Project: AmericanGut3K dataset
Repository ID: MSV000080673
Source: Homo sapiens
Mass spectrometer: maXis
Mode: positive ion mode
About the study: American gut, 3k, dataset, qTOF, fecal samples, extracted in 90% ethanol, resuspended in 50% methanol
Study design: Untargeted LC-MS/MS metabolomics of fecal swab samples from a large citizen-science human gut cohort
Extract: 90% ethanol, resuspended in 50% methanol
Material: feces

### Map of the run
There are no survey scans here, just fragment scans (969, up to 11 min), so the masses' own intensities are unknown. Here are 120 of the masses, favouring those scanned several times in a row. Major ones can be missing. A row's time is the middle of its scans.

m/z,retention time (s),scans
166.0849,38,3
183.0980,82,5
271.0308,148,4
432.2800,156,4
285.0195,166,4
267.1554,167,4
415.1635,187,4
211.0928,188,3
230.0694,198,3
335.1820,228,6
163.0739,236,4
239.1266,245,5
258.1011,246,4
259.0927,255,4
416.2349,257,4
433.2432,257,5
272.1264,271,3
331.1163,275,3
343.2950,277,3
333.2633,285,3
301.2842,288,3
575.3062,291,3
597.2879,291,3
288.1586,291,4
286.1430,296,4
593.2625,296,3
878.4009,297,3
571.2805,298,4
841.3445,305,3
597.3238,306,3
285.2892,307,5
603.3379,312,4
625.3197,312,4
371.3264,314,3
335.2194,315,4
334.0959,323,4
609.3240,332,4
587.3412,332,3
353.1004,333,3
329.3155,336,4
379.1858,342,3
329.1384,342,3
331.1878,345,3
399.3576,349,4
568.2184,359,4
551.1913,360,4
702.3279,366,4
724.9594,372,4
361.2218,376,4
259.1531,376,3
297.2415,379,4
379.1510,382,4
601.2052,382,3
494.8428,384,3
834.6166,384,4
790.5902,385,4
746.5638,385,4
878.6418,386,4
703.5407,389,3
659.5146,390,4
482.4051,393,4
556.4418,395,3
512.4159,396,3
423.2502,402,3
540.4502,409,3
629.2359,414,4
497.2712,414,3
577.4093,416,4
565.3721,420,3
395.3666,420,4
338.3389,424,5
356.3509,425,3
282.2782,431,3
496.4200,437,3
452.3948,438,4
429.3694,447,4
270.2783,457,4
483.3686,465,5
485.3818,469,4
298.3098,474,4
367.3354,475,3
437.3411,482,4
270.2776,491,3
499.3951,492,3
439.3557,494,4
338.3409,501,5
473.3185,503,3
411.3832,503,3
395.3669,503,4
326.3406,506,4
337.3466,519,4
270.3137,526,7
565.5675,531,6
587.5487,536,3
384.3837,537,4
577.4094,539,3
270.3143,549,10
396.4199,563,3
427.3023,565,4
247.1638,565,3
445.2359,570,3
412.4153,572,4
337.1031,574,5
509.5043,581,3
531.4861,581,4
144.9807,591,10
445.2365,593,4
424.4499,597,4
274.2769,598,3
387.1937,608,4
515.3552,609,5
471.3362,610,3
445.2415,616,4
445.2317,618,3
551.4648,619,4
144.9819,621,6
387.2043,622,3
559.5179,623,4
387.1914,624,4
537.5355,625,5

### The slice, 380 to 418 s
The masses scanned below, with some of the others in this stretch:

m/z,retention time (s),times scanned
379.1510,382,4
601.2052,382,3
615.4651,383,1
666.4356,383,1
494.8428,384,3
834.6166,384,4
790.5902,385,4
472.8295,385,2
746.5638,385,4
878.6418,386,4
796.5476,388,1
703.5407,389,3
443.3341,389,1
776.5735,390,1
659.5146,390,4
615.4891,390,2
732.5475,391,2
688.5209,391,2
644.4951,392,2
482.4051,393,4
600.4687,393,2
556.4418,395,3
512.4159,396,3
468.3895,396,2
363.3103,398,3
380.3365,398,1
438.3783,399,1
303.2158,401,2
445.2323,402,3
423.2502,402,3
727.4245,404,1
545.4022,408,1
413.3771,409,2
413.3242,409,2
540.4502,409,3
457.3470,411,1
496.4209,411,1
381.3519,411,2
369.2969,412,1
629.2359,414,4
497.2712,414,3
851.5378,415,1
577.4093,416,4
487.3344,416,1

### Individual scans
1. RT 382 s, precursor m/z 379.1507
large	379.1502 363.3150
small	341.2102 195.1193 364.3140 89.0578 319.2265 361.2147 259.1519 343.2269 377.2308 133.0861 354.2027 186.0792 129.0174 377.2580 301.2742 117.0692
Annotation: Fragments with one fitting formula: 133.0861 C6H13O3+, 117.0692 C9H9+.

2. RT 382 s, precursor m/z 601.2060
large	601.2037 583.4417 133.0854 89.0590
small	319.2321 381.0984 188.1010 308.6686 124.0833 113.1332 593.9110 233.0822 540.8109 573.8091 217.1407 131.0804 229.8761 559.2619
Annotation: Fragments with one fitting formula: 131.0804 C5H11N2O2+, 113.1332 C8H17+, 89.0590 C4H9O2+.

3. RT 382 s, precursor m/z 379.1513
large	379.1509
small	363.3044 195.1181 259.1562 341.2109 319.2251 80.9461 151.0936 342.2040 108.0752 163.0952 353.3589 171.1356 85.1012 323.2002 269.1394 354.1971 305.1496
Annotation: Precursor loses C2H2O3 to 305.1496. Fragments with one fitting formula: 85.1012 C6H13+.

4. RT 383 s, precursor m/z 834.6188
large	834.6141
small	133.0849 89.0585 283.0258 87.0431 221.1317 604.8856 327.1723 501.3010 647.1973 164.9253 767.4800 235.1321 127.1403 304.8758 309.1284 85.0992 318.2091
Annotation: Ion formula probably C41H88NO15+. A better scan would help confirm this.

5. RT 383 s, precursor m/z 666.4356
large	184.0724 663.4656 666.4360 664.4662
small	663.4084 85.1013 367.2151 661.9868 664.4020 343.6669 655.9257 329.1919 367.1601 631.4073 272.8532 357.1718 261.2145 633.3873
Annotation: Ion formula probably C33H65NO10P+.

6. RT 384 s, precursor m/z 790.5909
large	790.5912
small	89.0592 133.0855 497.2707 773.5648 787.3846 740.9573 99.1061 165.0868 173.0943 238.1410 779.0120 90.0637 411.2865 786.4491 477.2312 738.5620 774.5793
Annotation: Ion formula probably C39H84NO14+. A better scan would help confirm this.

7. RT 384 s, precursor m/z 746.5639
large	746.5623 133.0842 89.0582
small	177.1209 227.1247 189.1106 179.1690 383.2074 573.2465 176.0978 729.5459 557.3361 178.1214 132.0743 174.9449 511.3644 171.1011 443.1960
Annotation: Ion formula probably C37H80NO13+.

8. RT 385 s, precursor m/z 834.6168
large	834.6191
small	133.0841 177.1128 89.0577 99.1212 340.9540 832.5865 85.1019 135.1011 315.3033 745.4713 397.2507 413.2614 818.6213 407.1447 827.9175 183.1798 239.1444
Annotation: Ion formula probably C41H88NO15+. A better scan would help confirm this.

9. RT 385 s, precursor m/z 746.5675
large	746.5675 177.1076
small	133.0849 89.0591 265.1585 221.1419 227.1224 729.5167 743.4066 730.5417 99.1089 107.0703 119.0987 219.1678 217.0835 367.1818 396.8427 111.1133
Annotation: Fragments with one fitting formula: 107.0703 C4H11O3+, 89.0591 C4H9O2+.

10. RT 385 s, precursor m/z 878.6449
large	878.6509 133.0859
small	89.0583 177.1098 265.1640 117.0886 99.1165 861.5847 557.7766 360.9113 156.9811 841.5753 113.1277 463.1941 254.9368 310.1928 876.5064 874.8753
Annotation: Fragments with one fitting formula: 133.0859 C6H13O3+, 99.1165 C7H15+.

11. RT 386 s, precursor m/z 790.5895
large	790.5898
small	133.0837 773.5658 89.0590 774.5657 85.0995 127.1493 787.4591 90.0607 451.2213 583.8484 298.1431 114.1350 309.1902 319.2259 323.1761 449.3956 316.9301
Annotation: Ion formula probably C39H84NO14+. A better scan would help confirm this.

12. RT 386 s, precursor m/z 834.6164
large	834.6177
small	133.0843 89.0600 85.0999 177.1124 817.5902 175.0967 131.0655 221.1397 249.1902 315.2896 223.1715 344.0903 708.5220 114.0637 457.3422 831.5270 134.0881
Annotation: Ion formula probably C41H88NO15+. A better scan would help confirm this.

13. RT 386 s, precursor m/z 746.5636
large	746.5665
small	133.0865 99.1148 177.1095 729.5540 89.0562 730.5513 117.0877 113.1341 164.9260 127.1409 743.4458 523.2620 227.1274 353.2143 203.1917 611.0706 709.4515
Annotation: Ion C37H80NO13+, likely [M+NH4]+ of C37H76O13; structure open.

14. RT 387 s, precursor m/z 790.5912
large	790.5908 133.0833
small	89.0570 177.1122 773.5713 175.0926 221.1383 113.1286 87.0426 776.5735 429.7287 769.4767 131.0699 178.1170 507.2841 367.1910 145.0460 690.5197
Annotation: Ion formula probably C39H84NO14+. A better scan would help confirm this.

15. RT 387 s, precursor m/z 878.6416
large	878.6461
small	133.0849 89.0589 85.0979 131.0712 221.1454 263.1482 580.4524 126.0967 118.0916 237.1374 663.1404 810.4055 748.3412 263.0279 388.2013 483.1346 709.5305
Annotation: Fragments with one fitting formula: 89.0589 C4H9O2+.

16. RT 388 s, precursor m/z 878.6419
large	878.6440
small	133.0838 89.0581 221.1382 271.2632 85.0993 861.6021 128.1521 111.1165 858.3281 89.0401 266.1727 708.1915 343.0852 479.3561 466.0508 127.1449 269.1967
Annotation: Ion formula probably C43H92NO16+. A better scan would help confirm this.

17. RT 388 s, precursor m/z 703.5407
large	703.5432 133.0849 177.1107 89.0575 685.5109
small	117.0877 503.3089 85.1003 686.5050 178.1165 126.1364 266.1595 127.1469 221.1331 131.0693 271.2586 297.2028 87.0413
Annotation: Fragments with one fitting formula: 127.1469 C9H19+, 85.1003 C6H13+.

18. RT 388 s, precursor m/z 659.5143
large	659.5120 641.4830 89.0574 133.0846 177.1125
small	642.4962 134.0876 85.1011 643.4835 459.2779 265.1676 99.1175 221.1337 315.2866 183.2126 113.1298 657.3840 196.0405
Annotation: Fragments with one fitting formula: 99.1175 C7H15+, 85.1011 C6H13+.

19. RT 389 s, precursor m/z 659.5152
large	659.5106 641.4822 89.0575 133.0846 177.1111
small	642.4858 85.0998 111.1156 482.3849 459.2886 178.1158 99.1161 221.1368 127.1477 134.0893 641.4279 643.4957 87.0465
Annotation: Precursor loses NH3 to 642.4858. Fragments with one fitting formula: 127.1477 C9H19+, 111.1156 C8H15+, 99.1161 C7H15+.

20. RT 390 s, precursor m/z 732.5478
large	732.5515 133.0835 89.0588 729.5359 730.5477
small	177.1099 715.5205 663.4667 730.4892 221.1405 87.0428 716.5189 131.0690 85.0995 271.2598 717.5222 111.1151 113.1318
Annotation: Precursor loses NH3 to 715.5205. Fragments with one fitting formula: 113.1318 C8H17+, 89.0588 C4H9O2+.

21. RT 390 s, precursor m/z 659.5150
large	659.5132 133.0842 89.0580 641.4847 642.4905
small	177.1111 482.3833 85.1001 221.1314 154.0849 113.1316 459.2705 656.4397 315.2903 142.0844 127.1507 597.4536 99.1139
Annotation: Fragments with one fitting formula: 113.1316 C8H17+, 85.1001 C6H13+.

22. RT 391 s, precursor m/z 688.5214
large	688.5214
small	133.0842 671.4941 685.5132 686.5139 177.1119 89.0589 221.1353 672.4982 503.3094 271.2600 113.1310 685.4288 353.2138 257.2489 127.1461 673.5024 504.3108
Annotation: Composition C34H74NO12+; not identified further. A better scan would help confirm this.

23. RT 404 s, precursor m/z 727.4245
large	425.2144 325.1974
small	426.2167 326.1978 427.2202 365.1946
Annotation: Ion formula probably C36H64NaO13+. Another ion of the same compound would help confirm this.
Assigned peaks: 325.1974: C16H30NaO5+

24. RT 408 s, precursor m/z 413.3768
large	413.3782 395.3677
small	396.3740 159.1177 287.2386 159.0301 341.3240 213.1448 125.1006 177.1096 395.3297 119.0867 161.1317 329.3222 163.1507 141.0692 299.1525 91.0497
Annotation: Composition C29H49O+; not identified further.

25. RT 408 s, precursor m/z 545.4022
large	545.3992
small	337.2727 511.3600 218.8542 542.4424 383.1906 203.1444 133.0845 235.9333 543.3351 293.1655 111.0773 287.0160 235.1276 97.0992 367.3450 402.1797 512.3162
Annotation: Ion formula probably C28H58NaO8+. Another ion of the same compound would help confirm this.

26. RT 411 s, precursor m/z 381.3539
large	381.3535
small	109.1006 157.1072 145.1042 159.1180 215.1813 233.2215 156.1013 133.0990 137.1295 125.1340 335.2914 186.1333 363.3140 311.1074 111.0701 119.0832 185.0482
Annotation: Fragments with one fitting formula: 109.1006 C8H13+.

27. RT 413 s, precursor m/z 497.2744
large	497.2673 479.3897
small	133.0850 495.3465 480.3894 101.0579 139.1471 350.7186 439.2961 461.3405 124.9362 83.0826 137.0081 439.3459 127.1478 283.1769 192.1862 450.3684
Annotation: Fragments with one fitting formula: 139.1471 C10H19+, 127.1478 C9H19+.

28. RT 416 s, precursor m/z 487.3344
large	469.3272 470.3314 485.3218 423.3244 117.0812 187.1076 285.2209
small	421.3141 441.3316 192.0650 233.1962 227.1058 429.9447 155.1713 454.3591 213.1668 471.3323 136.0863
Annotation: Fragments with one fitting formula: 136.0863 C7H10N3+.

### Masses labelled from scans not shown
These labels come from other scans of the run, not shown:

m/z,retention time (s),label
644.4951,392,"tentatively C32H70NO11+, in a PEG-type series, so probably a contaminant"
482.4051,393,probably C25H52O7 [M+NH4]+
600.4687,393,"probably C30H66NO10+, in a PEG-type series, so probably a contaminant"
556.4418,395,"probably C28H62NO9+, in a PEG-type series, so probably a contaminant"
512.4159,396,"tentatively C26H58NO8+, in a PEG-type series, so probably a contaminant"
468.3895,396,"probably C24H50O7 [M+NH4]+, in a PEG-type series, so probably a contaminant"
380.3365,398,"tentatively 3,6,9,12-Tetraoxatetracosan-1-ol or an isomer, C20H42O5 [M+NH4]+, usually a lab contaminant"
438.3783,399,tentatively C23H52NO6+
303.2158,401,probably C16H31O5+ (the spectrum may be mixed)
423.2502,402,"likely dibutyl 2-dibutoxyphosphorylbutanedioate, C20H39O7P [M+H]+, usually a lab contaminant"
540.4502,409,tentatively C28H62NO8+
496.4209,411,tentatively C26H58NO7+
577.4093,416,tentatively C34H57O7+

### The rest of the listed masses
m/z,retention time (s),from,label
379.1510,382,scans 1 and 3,no label
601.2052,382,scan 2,no label
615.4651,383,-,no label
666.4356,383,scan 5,tentatively C33H65NO10P+
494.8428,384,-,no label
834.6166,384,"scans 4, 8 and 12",tentatively C41H88NO15+
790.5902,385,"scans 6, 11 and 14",tentatively C39H84NO14+
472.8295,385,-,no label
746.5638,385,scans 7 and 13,probably C37H76O13 [M+NH4]+
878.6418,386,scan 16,tentatively C43H92NO16+
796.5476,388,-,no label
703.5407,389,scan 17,no label
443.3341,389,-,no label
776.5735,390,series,"probably a PEG-type polymer or detergent, in a series with steps of C2H4O"
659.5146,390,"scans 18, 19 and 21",no label
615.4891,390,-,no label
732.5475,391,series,"probably a PEG-type polymer or detergent, in a series with steps of C2H4O"
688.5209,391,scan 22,"probably C34H74NO12+, in a PEG-type series, so probably a contaminant"
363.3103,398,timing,"probably [M+H]+ of the molecule that gives 380.3365 (tentatively 3,6,9,12-Tetraoxatetracosan-1-ol or an isomer), usually a lab contaminant"
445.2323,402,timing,"probably [M+Na]+ of the molecule that gives 423.2502 (likely dibutyl 2-dibutoxyphosphorylbutanedioate), usually a lab contaminant"
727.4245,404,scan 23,tentatively C36H64NaO13+
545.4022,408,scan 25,tentatively C28H58NaO8+
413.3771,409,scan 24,probably C29H49O+
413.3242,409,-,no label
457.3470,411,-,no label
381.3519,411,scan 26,no label
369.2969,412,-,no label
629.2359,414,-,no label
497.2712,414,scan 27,no label
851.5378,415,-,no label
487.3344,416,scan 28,no label

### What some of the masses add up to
- At 398 s, 2 masses probably come from one molecule, tentatively 3,6,9,12-Tetraoxatetracosan-1-ol or an isomer (C20H42O5), usually a lab contaminant: 380.3365 [M+NH4]+ and 363.3103 [M+H]+.
- At 402 s, 2 masses probably come from one molecule, likely dibutyl 2-dibutoxyphosphorylbutanedioate (C20H39O7P), usually a lab contaminant: 423.2502 [M+H]+ and 445.2323 [M+Na]+.